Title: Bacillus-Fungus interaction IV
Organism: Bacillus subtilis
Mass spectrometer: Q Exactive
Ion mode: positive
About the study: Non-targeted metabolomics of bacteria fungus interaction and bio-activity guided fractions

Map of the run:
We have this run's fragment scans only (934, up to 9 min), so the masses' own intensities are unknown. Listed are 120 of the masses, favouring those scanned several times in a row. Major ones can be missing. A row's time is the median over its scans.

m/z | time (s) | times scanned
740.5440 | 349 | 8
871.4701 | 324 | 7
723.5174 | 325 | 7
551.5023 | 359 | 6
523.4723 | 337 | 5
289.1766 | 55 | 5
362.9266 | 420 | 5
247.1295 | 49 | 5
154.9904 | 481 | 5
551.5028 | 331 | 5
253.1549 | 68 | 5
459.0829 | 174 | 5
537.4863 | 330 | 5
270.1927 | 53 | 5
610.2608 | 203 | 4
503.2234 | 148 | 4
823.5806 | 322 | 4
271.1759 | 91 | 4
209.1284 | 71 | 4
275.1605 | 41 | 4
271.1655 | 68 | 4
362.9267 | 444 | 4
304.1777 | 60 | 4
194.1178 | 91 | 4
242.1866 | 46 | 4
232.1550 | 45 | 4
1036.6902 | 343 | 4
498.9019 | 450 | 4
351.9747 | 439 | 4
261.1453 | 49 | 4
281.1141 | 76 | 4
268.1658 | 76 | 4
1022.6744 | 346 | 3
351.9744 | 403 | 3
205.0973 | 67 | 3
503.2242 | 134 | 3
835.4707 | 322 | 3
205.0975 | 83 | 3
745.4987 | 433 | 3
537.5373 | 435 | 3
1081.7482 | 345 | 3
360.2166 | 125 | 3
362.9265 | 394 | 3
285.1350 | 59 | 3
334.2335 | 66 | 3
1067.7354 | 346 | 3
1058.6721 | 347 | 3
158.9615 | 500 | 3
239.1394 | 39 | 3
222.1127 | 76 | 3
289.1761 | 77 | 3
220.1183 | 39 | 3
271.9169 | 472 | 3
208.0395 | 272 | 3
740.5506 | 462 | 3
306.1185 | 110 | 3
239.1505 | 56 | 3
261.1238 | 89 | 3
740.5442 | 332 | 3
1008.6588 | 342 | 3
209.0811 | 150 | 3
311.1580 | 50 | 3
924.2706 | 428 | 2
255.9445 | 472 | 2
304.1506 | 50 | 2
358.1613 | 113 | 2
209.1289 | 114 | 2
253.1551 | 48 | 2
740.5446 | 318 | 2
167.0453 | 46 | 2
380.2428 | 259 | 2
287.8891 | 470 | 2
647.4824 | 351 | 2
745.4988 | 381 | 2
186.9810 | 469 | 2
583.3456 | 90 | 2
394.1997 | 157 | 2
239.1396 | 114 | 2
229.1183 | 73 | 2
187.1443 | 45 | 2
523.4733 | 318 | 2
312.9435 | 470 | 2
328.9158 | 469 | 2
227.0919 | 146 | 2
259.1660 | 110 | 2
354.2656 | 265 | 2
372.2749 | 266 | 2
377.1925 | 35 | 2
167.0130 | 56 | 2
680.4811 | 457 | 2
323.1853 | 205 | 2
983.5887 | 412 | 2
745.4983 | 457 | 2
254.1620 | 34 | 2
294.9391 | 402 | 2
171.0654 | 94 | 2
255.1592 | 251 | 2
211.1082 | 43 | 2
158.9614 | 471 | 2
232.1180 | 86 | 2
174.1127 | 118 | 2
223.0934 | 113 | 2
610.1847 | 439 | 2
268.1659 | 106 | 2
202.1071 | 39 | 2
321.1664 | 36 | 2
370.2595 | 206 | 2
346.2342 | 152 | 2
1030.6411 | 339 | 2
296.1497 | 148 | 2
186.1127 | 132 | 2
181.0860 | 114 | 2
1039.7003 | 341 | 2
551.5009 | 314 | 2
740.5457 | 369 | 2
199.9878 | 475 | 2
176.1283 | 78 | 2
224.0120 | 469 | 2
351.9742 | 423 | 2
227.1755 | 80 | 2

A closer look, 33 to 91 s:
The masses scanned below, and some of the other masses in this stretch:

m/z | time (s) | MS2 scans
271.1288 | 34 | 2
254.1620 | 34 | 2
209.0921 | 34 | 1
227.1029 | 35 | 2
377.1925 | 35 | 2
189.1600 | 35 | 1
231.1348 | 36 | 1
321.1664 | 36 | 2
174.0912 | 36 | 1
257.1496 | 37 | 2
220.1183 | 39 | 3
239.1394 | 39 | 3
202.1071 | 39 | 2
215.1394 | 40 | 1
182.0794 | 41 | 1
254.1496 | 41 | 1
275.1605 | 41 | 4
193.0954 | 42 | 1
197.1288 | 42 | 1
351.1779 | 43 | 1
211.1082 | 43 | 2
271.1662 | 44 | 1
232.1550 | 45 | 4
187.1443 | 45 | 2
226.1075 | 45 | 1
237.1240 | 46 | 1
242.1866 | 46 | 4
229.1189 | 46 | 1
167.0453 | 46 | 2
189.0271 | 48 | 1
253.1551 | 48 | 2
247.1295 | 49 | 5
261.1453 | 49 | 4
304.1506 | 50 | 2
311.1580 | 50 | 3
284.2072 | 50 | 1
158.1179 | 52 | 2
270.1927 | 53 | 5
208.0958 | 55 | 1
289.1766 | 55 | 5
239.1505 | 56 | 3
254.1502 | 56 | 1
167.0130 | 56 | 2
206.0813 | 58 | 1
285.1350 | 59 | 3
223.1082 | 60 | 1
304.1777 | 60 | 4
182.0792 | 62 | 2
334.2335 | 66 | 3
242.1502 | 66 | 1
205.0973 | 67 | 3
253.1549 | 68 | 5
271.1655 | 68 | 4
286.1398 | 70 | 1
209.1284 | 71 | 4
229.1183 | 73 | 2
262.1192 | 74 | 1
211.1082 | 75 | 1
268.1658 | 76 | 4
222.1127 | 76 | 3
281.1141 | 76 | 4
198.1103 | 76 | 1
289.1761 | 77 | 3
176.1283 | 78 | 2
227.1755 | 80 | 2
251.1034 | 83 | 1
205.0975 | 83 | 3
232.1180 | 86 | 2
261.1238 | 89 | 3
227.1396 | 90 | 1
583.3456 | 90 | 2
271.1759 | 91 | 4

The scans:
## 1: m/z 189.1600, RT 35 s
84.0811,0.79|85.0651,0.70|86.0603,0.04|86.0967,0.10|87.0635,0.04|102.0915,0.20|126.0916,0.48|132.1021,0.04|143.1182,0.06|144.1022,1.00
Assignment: Composition C9H21N2O2+; not identified further.
Annotated peaks: m/z 84.0811 C5H10N+ (C4H11NO2 lost); m/z 85.0651 C5H9O+ (C4H12N2O lost); m/z 86.0603 C4H8NO+ (C5H13NO lost); m/z 86.0967 C5H12N+ (C4H9NO2 lost); m/z 102.0915 C5H12NO+ (C4H9NO lost); m/z 126.0916 C7H12NO+; m/z 143.1182 C7H15N2O+ (C2H6O lost); m/z 144.1022 C7H14NO2+ (C2H7N lost)

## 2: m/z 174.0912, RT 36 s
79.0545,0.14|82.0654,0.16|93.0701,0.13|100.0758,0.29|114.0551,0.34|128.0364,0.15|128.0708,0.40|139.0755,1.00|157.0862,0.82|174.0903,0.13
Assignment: Composition C11H12NO+; not identified further. May be an in-source fragment. Much of the strong signal is not assigned to this ion.

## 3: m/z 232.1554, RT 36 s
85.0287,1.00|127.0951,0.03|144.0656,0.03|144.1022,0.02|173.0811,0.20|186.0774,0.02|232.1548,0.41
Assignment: acylcarnitine; CAR 4:0; C11H21NO4; [M+H]+.
Annotated peaks: m/z 85.0287 C4H5O2+ (C7H17NO2 lost); m/z 173.0811 C8H13O4+ (C3H9N lost); m/z 232.1548 C11H22NO4+ (precursor)

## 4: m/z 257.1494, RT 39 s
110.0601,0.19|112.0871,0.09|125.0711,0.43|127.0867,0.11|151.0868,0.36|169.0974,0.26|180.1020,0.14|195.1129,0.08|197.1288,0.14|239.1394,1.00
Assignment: Composition C12H21N2O4+; not identified further. This ion alone may not settle the call.
Annotated peaks: m/z 110.0601 C6H8NO+ (C6H13NO3 lost); m/z 125.0711 C6H9N2O+ (C6H12O3 lost); m/z 127.0867 C6H11N2O+ (C6H10O3 lost); m/z 151.0868 C8H11N2O+ (C4H10O3 lost); m/z 169.0974 C8H13N2O2+ (C4H8O2 lost); m/z 180.1020 C10H14NO2+ (C2H7NO2 lost); m/z 195.1129 C10H15N2O2+ (C2H6O2 lost); m/z 197.1288 C10H17N2O2+ (C2H4O2 lost); m/z 239.1394 C12H19N2O3+ (H2O lost)

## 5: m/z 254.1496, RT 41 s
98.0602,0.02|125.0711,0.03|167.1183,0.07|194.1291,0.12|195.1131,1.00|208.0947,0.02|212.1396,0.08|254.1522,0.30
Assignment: Likely formula C12H19N3O3 ([M+H]+, ion C12H20N3O3+). Likely class: Carboxylic acids and derivatives.
Annotated peaks: m/z 167.1183 C9H15N2O+ (C3H5NO2 lost); m/z 194.1291 C10H16N3O+ (C2H4O2 lost); m/z 195.1131 C10H15N2O2+ (C2H5NO lost); m/z 212.1396 C10H18N3O2+ (C2H2O lost); m/z 254.1522 C12H20N3O3+ (precursor)
Ranked candidates for C12H19N3O3 [M+H]+: CC(=O)NCCCC1NC(=O)C2CCCN2C1=O (in silico) (0.22); other (0.78)

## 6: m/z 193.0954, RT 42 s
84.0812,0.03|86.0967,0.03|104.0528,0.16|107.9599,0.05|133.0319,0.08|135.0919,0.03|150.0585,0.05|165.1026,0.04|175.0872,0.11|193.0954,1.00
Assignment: Composition C8H14N2NaO2+; not identified further. This ion alone may not settle the call.

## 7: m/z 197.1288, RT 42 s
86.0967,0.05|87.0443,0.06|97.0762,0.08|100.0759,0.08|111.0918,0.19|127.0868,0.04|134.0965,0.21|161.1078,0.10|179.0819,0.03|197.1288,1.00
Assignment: Composition C10H17N2O2+; not identified further.
Annotated peaks: m/z 86.0967 C5H12N+ (C5H5NO2 lost); m/z 87.0443 C4H7O2+ (C6H10N2 lost); m/z 97.0762 C5H9N2+ (C5H8O2 lost); m/z 100.0759 C5H10NO+ (C5H7NO lost); m/z 111.0918 C6H11N2+ (C4H6O2 lost); m/z 127.0868 C6H11N2O+ (C4H6O lost); m/z 134.0965 C9H12N+ (CH5NO2 lost); m/z 161.1078 C10H13N2+ (2 H2O lost); m/z 197.1288 C10H17N2O2+ (precursor)

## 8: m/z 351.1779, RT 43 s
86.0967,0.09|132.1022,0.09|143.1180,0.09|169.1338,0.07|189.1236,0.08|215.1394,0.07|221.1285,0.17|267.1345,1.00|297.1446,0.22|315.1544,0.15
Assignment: Likely formula C14H26N2O8 ([M+H]+, ion C14H27N2O8+). Likely class: Carboxylic acids and derivatives.
Annotated peaks: m/z 86.0967 C5H12N+; m/z 132.1022 C6H14NO2+; m/z 143.1180 C7H15N2O+; m/z 169.1338 C9H17N2O+ (C5H10O7 lost); m/z 189.1236 C8H17N2O3+ (C6H10O5 lost); m/z 215.1394 C10H19N2O3+ (C4H8O5 lost); m/z 221.1285 C12H17N2O2+; m/z 267.1345 C13H19N2O4+; m/z 297.1446 C14H21N2O5+ (3 H2O lost); m/z 315.1544 C14H23N2O6+ (2 H2O lost)

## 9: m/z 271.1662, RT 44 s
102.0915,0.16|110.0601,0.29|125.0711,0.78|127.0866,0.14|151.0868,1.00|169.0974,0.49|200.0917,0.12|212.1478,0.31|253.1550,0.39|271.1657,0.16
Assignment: Composition C13H23N2O4+; not identified further.
Annotated peaks: m/z 102.0915 C5H12NO+ (C8H11NO3 lost); m/z 110.0601 C6H8NO+ (C7H15NO3 lost); m/z 125.0711 C6H9N2O+ (C7H14O3 lost); m/z 127.0866 C6H11N2O+ (C7H12O3 lost); m/z 151.0868 C8H11N2O+ (C5H12O3 lost); m/z 169.0974 C8H13N2O2+ (C5H10O2 lost); m/z 200.0917 C9H14NO4+ (C4H9N lost); m/z 253.1550 C13H21N2O3+ (H2O lost); m/z 271.1657 C13H23N2O4+ (precursor)

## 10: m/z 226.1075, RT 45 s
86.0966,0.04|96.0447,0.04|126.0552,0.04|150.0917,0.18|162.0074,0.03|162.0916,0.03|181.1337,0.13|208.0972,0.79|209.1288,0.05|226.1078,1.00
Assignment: Composition C11H16NO4+; not identified further.
Annotated peaks: m/z 86.0966 C5H12N+ (C6H4O4 lost); m/z 96.0447 C5H6NO+ (C6H10O3 lost); m/z 126.0552 C6H8NO2+ (C5H8O2 lost); m/z 150.0917 C9H12NO+ (C2H4O3 lost); m/z 208.0972 C11H14NO3+ (H2O lost); m/z 226.1078 C11H16NO4+ (precursor)

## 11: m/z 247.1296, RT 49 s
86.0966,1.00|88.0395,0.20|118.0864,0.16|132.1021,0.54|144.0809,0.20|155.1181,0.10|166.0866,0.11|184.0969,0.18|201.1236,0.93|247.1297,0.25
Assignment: Likely formula C10H18N2O5 ([M+H]+, ion C10H19N2O5+).
Annotated peaks: m/z 86.0966 C5H12N+ (C5H7NO5 lost); m/z 88.0395 C3H6NO2+ (C7H13NO3 lost); m/z 118.0864 C5H12NO2+ (C5H7NO3 lost); m/z 132.1021 C6H14NO2+ (C4H5NO3 lost); m/z 155.1181 C8H15N2O+ (C2H4O4 lost); m/z 166.0866 C9H12NO2+; m/z 184.0969 C9H14NO3+ (CH5NO2 lost); m/z 201.1236 C9H17N2O3+ (CH2O2 lost); m/z 247.1297 C10H19N2O5+ (precursor)
Ranked candidates for C10H18N2O5 [M+H]+: beta-Aspartylleucine, CC(C)CC(NC(=O)CC(N)C(=O)O)C(=O)O (0.43); Asp-Ile, CCC(C)C(NC(=O)C(N)CC(=O)O)C(=O)O (0.03); other (0.54)

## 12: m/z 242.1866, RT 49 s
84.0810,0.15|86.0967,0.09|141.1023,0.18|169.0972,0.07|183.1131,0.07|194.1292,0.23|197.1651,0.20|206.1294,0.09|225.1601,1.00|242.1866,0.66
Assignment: Likely formula C12H23N3O2 ([M+H]+, ion C12H24N3O2+).
Annotated peaks: m/z 84.0810 C5H10N+ (C7H14N2O2 lost); m/z 86.0967 C5H12N+ (C7H12N2O2 lost); m/z 141.1023 C7H13N2O+ (C5H11NO lost); m/z 169.0972 C8H13N2O2+ (C4H11N lost); m/z 183.1131 C9H15N2O2+ (C3H9N lost); m/z 194.1292 C10H16N3O+; m/z 197.1651 C11H21N2O+ (CH3NO lost); m/z 225.1601 C12H21N2O2+ (NH3 lost); m/z 242.1866 C12H24N3O2+ (precursor)
Ranked candidates for C12H23N3O2 [M+H]+: 3-(4-aminobutyl)-6-(2-methylpropyl)piperazine-2,5-dione, CC(C)CC1NC(=O)C(CCCCN)NC1=O (0.22); 3-(4-aminobutyl)-6-[(2S)-butan-2-yl]piperazine-2,5-dione, CCC(C)C1NC(=O)C(CCCCN)NC1=O (in silico) (0.03); other (0.75)

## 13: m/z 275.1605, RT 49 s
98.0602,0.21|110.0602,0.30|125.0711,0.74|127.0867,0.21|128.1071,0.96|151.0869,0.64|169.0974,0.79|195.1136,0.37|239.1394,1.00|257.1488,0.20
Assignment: Likely formula C12H22N2O5 ([M+H]+, ion C12H23N2O5+).
Annotated peaks: m/z 98.0602 C5H8NO+ (C7H15NO4 lost); m/z 110.0602 C6H8NO+ (C6H15NO4 lost); m/z 125.0711 C6H9N2O+ (C6H14O4 lost); m/z 127.0867 C6H11N2O+ (C6H12O4 lost); m/z 128.1071 C7H14NO+ (C5H9NO4 lost); m/z 151.0869 C8H11N2O+; m/z 169.0974 C8H13N2O2+ (C4H10O3 lost); m/z 195.1136 C10H15N2O2+; m/z 239.1394 C12H19N2O3+ (2 H2O lost); m/z 257.1488 C12H21N2O4+ (H2O lost)

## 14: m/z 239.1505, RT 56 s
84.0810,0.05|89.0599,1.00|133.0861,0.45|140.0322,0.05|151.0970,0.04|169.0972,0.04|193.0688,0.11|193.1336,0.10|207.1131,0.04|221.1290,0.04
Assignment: Likely pentaethylene glycol, OCCOCCOCCOCCOCCO (C10H22O6, [M+H]+). Likely class: Organooxygen compounds.
Annotated peaks: m/z 89.0599 C4H9O2+ from *CCOCCO; m/z 133.0861 C6H13O3+ from *CCOCCOCCO; m/z 151.0970 C6H15O4+ from *OCCOCCOCCO
Ranked candidates for C10H22O6 [M+H]+: pentaethylene glycol, OCCOCCOCCOCCOCCO (0.86); other (0.14)

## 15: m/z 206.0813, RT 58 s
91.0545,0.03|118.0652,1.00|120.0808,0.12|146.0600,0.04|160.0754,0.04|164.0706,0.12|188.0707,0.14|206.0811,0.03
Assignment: Likely formula C11H11NO3 ([M+H]+, ion C11H12NO3+).
Annotated peaks: m/z 118.0652 C8H8N+ (C3H4O3 lost); m/z 120.0808 C8H10N+ (C3H2O3 lost); m/z 160.0754 C10H10NO+ (CH2O2 lost); m/z 164.0706 C9H10NO2+ (C2H2O lost); m/z 188.0707 C11H10NO2+ (H2O lost); m/z 206.0811 C11H12NO3+ (precursor)
Ranked candidates: 2-acetamido-3-phenylprop-2-enoic acid, CC(=O)NC(=Cc1ccccc1)C(=O)O as [M+H]+ (0.16); 2-acetamido-3-hydroxy-3-phenylpropanoic acid, CC(=O)NC(C(=O)O)C(O)c1ccccc1 as [M+H-H2O]+ (0.04); 3-acetamido-2-phenylprop-2-enoic acid, CC(=O)NC=C(C(=O)O)c1ccccc1 as [M+H]+ (0.03); other (0.77)

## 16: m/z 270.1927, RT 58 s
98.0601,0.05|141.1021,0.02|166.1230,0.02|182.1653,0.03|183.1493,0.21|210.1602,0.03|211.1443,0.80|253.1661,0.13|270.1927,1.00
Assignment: [M+H]+ of C12H23N5O2; a weak lead is cyclo(L-Leu-Arg), CC(C)CC1NC(=O)C(CCCNC(=N)N)NC1=O or something close to it. Likely class: Carboxylic acids and derivatives.
Annotated peaks: m/z 98.0601 C5H8NO+ (C7H16N4O lost); m/z 183.1493 C10H19N2O+ (C2H5N3O lost); m/z 211.1443 C11H19N2O2+ (CH5N3 lost); m/z 253.1661 C12H21N4O2+ (NH3 lost); m/z 270.1927 C12H24N5O2+ (precursor)
Ranked candidates for C12H23N5O2 [M+H]+: cyclo(L-Leu-Arg), CC(C)CC1NC(=O)C(CCCNC(=N)N)NC1=O (0.36); CCC(C)C1NC(=O)C(CCCNC(=N)N)NC1=O (in silico) (0.08); other (0.56)

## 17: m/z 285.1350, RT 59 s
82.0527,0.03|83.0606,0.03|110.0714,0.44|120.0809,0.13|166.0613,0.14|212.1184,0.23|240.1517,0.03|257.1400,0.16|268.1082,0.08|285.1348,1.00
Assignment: Likely CYCLO(-HIS-PHE), O=C1NC(Cc2cnc[nH]2)C(=O)NC1Cc1ccccc1 or a close isomer (C15H16N4O2, [M+H]+). Likely class: Carboxylic acids and derivatives.
Annotated peaks: m/z 83.0606 C4H7N2+; m/z 110.0714 C5H8N3+ (C10H9NO2 lost); m/z 120.0809 C8H10N+ (C7H7N3O2 lost); m/z 166.0613 C7H8N3O2+ (C8H9N lost); m/z 212.1184 C13H14N3+ (C2H3NO2 lost); m/z 257.1400 C14H17N4O+ (CO lost); m/z 268.1082 C15H14N3O2+ (NH3 lost); m/z 285.1348 C15H17N4O2+ (precursor)

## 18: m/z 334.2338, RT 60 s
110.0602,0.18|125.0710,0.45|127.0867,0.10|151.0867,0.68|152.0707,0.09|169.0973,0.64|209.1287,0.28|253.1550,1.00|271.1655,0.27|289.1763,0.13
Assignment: Neutral losses: C2H7N to 289.1763. By mass alone: 127.0867 C6H11N2O+, 125.0710 C6H9N2O+, 110.0602 C6H8NO+. Ranked ion formulas (unconfirmed): C15H32N3O5+, score 0.33.

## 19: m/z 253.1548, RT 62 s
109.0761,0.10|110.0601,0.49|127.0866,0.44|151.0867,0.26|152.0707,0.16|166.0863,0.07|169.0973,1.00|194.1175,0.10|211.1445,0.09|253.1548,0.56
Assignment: Composition C13H21N2O3+; not identified further.
Annotated peaks: m/z 109.0761 C6H9N2+ (C7H12O3 lost); m/z 110.0601 C6H8NO+ (C7H13NO2 lost); m/z 127.0866 C6H11N2O+ (C7H10O2 lost); m/z 151.0867 C8H11N2O+ (C5H10O2 lost); m/z 152.0707 C8H10NO2+ (C5H11NO lost); m/z 166.0863 C9H12NO2+ (C4H9NO lost); m/z 169.0973 C8H13N2O2+ (C5H8O lost); m/z 194.1175 C11H16NO2+ (C2H5NO lost); m/z 211.1445 C11H19N2O2+ (C2H2O lost); m/z 253.1548 C13H21N2O3+ (precursor)

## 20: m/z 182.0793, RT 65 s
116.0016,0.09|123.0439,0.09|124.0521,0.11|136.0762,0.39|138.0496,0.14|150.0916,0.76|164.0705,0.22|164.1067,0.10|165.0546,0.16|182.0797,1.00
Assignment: Best ion formula, uncertain: C7H13NNaO3+. A better scan would help confirm this.

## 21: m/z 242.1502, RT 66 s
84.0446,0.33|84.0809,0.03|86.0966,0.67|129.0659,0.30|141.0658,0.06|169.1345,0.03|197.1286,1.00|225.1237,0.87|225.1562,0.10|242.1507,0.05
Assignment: [M+H]+ of C11H19N3O3; a weak lead is CC(C)CC1NC(=O)C(CCC(N)=O)NC1=O or something close to it. Likely class: Carboxylic acids and derivatives.
Annotated peaks: m/z 84.0446 C4H6NO+ (C7H14N2O2 lost); m/z 86.0966 C5H12N+ (C6H8N2O3 lost); m/z 129.0659 C5H9N2O2+ (C6H11NO lost); m/z 141.0658 C6H9N2O2+ (C5H11NO lost); m/z 197.1286 C10H17N2O2+ (CH3NO lost); m/z 225.1237 C11H17N2O3+ (NH3 lost); m/z 242.1507 C11H20N3O3+ (precursor)

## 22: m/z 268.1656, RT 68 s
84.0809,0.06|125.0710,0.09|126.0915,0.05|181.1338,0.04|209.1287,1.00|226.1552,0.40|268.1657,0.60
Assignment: Likely formula C13H21N3O3 ([M+H]+, ion C13H22N3O3+). Likely class: Carboxylic acids and derivatives.
Annotated peaks: m/z 84.0809 C5H10N+ (C8H12N2O3 lost); m/z 125.0710 C6H9N2O+ (C7H13NO2 lost); m/z 126.0915 C7H12NO+ (C6H10N2O2 lost); m/z 209.1287 C11H17N2O2+ (C2H5NO lost); m/z 226.1552 C11H20N3O2+ (C2H2O lost); m/z 268.1657 C13H22N3O3+ (precursor)
Ranked candidates for C13H21N3O3 [M+H]+: CC(=O)NCCCCC1NC(=O)C2CCCN2C1=O (in silico) (0.21); other (0.79)

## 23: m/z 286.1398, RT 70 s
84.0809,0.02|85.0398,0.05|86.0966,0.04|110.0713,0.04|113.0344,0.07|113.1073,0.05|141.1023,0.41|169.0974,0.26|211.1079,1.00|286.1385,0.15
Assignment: Likely formula C12H19N3O5 ([M+H]+, ion C12H20N3O5+). Likely class: Carboxylic acids and derivatives.
Annotated peaks: m/z 85.0398 C3H5N2O+; m/z 113.0344 C4H5N2O2+ (C8H15NO3 lost); m/z 113.1073 C6H13N2+ (C6H7NO5 lost); m/z 141.1023 C7H13N2O+ (C5H7NO4 lost); m/z 169.0974 C8H13N2O2+ (C4H7NO3 lost); m/z 211.1079 C10H15N2O3+ (C2H5NO2 lost); m/z 286.1385 C12H20N3O5+ (precursor)
Ranked candidates for C12H19N3O5 [M+H]+: CC(C)CC1NC(=O)C(CC(=O)NCC(=O)O)NC1=O (in silico) (0.20); other (0.80)

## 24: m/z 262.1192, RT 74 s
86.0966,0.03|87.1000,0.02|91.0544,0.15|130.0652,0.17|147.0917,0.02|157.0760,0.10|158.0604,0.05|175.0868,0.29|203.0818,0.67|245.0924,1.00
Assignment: Composition C13H16N3O3+; not identified further.
Annotated peaks: m/z 91.0544 C7H7+ (C6H9N3O3 lost); m/z 130.0652 C9H8N+ (C4H8N2O3 lost); m/z 157.0760 C10H9N2+ (C3H7NO3 lost); m/z 158.0604 C10H8NO+ (C3H8N2O2 lost); m/z 175.0868 C10H11N2O+ (C3H5NO2 lost); m/z 203.0818 C11H11N2O2+ (C2H5NO lost); m/z 245.0924 C13H13N2O3+ (NH3 lost)

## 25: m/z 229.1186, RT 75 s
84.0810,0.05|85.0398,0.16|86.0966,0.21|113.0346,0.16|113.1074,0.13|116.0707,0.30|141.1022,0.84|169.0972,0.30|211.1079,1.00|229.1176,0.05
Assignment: Likely formula C10H16N2O4 ([M+H]+, ion C10H17N2O4+). Likely class: Carboxylic acids and derivatives.
Annotated peaks: m/z 84.0810 C5H10N+ (C5H7NO4 lost); m/z 85.0398 C3H5N2O+ (C7H12O3 lost); m/z 86.0966 C5H12N+ (C5H5NO4 lost); m/z 113.0346 C4H5N2O2+ (C6H12O2 lost); m/z 113.1074 C6H13N2+ (C4H4O4 lost); m/z 116.0707 C5H10NO2+ (C5H7NO2 lost); m/z 141.1022 C7H13N2O+ (C3H4O3 lost); m/z 169.0972 C8H13N2O2+ (C2H4O2 lost); m/z 211.1079 C10H15N2O3+ (H2O lost); m/z 229.1176 C10H17N2O4+ (precursor)
Ranked candidates for C10H16N2O4 [M+H]+: CC(C)CC1NC(=O)C(CC(=O)O)NC1=O (0.23); other (0.77)

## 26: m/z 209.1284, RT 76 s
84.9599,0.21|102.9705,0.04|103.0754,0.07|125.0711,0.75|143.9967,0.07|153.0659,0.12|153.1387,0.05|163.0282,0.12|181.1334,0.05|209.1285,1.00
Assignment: Composition C11H17N2O2+; not identified further. A better scan would help confirm this.
Annotated peaks: m/z 103.0754 C5H11O2+ (C6H6N2 lost); m/z 125.0711 C6H9N2O+ (C5H8O lost); m/z 153.0659 C7H9N2O2+ (C4H8 lost); m/z 153.1387 C9H17N2+ (C2O2 lost); m/z 181.1334 C10H17N2O+ (CO lost); m/z 209.1285 C11H17N2O2+ (precursor)

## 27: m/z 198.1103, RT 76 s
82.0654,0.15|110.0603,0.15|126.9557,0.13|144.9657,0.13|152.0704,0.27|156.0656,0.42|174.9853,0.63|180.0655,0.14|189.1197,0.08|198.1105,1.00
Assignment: Composition C8H17NNaO3+; not identified further. This ion alone may not settle the call.

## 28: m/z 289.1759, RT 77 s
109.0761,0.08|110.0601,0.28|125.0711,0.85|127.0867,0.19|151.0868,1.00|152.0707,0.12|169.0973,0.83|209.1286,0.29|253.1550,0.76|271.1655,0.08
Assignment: Likely formula C13H24N2O5 ([M+H]+, ion C13H25N2O5+). Likely class: Organooxygen compounds.
Annotated peaks: m/z 109.0761 C6H9N2+ (C7H16O5 lost); m/z 110.0601 C6H8NO+ (C7H17NO4 lost); m/z 125.0711 C6H9N2O+ (C7H16O4 lost); m/z 127.0867 C6H11N2O+ (C7H14O4 lost); m/z 151.0868 C8H11N2O+; m/z 152.0707 C8H10NO2+; m/z 169.0973 C8H13N2O2+ (C5H12O3 lost); m/z 209.1286 C11H17N2O2+; m/z 253.1550 C13H21N2O3+ (2 H2O lost); m/z 271.1655 C13H23N2O4+ (H2O lost)

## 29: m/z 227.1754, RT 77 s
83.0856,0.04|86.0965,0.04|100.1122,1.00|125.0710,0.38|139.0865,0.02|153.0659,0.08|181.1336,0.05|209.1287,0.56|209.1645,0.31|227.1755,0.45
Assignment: Likely formula C12H22N2O2 ([M+H]+, ion C12H23N2O2+).
Annotated peaks: m/z 100.1122 C6H14N+ (C6H9NO2 lost); m/z 125.0710 C6H9N2O+ (C6H14O lost); m/z 181.1336 C10H17N2O+ (C2H6O lost); m/z 209.1645 C12H21N2O+ (H2O lost); m/z 227.1755 C12H23N2O2+ (precursor)
Ranked candidates for C12H22N2O2 [M+H]+: 1,8-diazacyclotetradecane-2,7-dione, O=C1CCCCC(=O)NCCCCCCN1 (0.25); other (0.75)

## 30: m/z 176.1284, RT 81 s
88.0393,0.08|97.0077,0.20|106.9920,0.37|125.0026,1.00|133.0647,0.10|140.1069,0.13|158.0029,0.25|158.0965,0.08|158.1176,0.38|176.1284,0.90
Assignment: Likely formula C8H17NO3 ([M+H]+, ion C8H18NO3+). Much of the strong signal is not assigned to this ion.

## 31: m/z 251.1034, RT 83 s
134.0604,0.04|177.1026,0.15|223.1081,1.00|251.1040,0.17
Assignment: Best ion formula, uncertain: C12H15N2O4+.
Annotated peaks: m/z 177.1026 C10H13N2O+ (C2H2O3 lost); m/z 223.1081 C11H15N2O3+ (CO lost); m/z 251.1040 C12H15N2O4+ (precursor)

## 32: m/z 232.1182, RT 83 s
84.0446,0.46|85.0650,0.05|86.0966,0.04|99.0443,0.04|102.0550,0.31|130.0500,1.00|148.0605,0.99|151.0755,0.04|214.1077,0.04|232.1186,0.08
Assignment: Likely formula C10H17NO5 ([M+H]+, ion C10H18NO5+). Likely class: Carboxylic acids and derivatives.
Annotated peaks: m/z 84.0446 C4H6NO+ (C6H12O4 lost); m/z 85.0650 C5H9O+ (C5H9NO4 lost); m/z 86.0966 C5H12N+ (C5H6O5 lost); m/z 99.0443 C5H7O2+ (C5H11NO3 lost); m/z 102.0550 C4H8NO2+ (C6H10O3 lost); m/z 130.0500 C5H8NO3+ (C5H10O2 lost); m/z 148.0605 C5H10NO4+ (C5H8O lost); m/z 151.0755 C9H11O2+; m/z 232.1186 C10H18NO5+ (precursor)
Ranked candidates for C10H17NO5 [M+H]+: CC(C)CC(=O)NC(CCC(=O)O)C(=O)O (0.32); Glu-C5:0, CCCCC(=O)NC(CCC(=O)O)C(=O)O (in silico) (0.03); other (0.65)

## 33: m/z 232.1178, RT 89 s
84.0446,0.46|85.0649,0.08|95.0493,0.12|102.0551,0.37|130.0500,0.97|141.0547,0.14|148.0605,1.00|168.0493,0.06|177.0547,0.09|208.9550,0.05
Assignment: Likely formula C10H17NO5 ([M+H]+, ion C10H18NO5+). Likely class: Carboxylic acids and derivatives.
Annotated peaks: m/z 84.0446 C4H6NO+ (C6H12O4 lost); m/z 85.0649 C5H9O+ (C5H9NO4 lost); m/z 95.0493 C6H7O+ (C4H11NO4 lost); m/z 102.0551 C4H8NO2+ (C6H10O3 lost); m/z 130.0500 C5H8NO3+ (C5H10O2 lost); m/z 141.0547 C7H9O3+ (C3H9NO2 lost); m/z 148.0605 C5H10NO4+ (C5H8O lost)
Ranked candidates for C10H17NO5 [M+H]+: CC(C)CC(=O)NC(CCC(=O)O)C(=O)O (0.14); Glu-C5:0, CCCCC(=O)NC(CCC(=O)O)C(=O)O (in silico) (0.04); other (0.82)

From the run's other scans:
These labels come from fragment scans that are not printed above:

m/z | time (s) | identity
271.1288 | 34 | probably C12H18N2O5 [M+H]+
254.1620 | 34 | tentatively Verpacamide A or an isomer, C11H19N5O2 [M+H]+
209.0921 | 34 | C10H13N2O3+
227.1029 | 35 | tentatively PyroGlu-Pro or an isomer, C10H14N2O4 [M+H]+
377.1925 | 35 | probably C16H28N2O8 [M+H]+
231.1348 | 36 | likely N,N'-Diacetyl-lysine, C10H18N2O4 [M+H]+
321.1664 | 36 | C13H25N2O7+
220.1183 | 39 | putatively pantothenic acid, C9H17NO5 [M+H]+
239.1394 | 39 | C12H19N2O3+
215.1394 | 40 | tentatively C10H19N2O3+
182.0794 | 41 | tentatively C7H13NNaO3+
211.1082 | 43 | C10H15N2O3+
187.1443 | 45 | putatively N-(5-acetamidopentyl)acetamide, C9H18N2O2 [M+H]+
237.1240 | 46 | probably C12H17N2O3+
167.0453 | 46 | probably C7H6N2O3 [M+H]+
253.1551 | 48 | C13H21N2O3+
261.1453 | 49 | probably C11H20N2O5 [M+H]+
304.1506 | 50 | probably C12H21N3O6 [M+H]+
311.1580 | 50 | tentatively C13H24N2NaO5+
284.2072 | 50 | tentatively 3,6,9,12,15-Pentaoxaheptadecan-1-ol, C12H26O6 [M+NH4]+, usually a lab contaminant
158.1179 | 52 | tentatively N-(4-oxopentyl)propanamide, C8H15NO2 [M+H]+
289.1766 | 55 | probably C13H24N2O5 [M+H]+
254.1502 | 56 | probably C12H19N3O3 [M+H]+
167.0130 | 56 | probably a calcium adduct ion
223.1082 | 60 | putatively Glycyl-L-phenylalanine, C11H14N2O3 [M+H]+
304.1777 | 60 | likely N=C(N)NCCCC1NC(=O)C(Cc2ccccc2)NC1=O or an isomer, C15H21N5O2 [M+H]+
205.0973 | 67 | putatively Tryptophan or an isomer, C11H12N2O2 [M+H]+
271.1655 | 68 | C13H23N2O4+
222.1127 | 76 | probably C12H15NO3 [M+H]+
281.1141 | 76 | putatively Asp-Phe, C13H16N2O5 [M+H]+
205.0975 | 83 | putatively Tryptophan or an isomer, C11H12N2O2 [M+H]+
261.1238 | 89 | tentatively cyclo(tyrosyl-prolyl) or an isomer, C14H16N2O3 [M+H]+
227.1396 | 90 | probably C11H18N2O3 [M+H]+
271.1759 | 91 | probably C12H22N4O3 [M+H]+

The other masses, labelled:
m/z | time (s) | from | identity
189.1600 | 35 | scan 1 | C9H21N2O2+
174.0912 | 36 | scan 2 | probably C11H12NO+ (the spectrum may be mixed)
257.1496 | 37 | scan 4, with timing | probably [M+H-H2O]+ of the molecule that gives 275.1605 (C12H22N2O5)
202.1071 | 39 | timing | probably [M+H-H2O]+ of the molecule that gives 220.1183 (putatively pantothenic acid)
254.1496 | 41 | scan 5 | probably C12H19N3O3 [M+H]+
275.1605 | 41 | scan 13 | probably C12H22N2O5 [M+H]+
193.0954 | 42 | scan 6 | probably C8H14N2NaO2+
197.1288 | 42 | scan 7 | C10H17N2O2+
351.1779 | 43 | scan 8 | probably C14H26N2O8 [M+H]+
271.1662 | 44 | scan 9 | C13H23N2O4+
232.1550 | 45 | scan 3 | CAR 4:0, C11H21NO4 [M+H]+
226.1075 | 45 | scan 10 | C11H16NO4+
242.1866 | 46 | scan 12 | probably C12H23N3O2 [M+H]+
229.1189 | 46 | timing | probably [M+H-H2O]+ of the molecule that gives 247.1295 (C10H18N2O5)
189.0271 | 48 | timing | probably [M+Na]+ of the molecule that gives 167.0453 (C7H6N2O3)
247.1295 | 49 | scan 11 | probably C10H18N2O5 [M+H]+
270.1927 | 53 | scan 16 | tentatively cyclo(L-Leu-Arg) or an isomer, C12H23N5O2 [M+H]+
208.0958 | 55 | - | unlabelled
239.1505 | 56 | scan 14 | likely pentaethylene glycol, C10H22O6 [M+H]+, usually a lab contaminant
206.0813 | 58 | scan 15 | probably C11H11NO3 [M+H]+
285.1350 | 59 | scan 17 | likely CYCLO(-HIS-PHE) or an isomer, C15H16N4O2 [M+H]+
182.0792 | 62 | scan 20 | tentatively C7H13NNaO3+
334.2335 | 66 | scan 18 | unlabelled
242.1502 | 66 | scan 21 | tentatively CC(C)CC1NC(=O)C(CCC(N)=O)NC1=O or an isomer, C11H19N3O3 [M+H]+
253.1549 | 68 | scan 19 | C13H21N2O3+
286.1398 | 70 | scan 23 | probably C12H19N3O5 [M+H]+
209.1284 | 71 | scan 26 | probably C11H17N2O2+
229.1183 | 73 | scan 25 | probably C10H16N2O4 [M+H]+
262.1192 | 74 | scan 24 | C13H16N3O3+
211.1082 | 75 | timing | probably [M+H-H2O]+ of the molecule that gives 229.1183 (C10H16N2O4)
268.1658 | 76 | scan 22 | probably C13H21N3O3 [M+H]+
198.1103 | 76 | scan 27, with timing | probably [M+Na]+ of the molecule that gives 176.1283 (C8H17NO3)
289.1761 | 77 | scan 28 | probably C13H24N2O5 [M+H]+
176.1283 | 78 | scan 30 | probably C8H17NO3 [M+H]+ (the spectrum may be mixed)
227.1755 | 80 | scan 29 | probably C12H22N2O2 [M+H]+
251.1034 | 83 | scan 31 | tentatively C12H15N2O4+
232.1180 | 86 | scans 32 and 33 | probably C10H17NO5 [M+H]+
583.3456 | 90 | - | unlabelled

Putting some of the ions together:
- At 39 s, 2 masses probably come from one molecule, putatively pantothenic acid (C9H17NO5): 220.1183 [M+H]+ and 202.1071 [M+H-H2O]+.
- At 41 s, 2 masses probably come from one molecule, C12H22N2O5: 275.1605 [M+H]+ and 257.1496 [M+H-H2O]+.
- At 46 s, 2 masses probably come from one molecule, C7H6N2O3: 167.0453 [M+H]+ and 189.0271 [M+Na]+.
- At 49 s, 2 masses probably come from one molecule, C10H18N2O5: 247.1295 [M+H]+ and 229.1189 [M+H-H2O]+.
- At 73 s, 2 masses probably come from one molecule, C10H16N2O4: 229.1183 [M+H]+ and 211.1082 [M+H-H2O]+.
- At 78 s, 2 masses probably come from one molecule, C8H17NO3: 176.1283 [M+H]+ and 198.1103 [M+Na]+.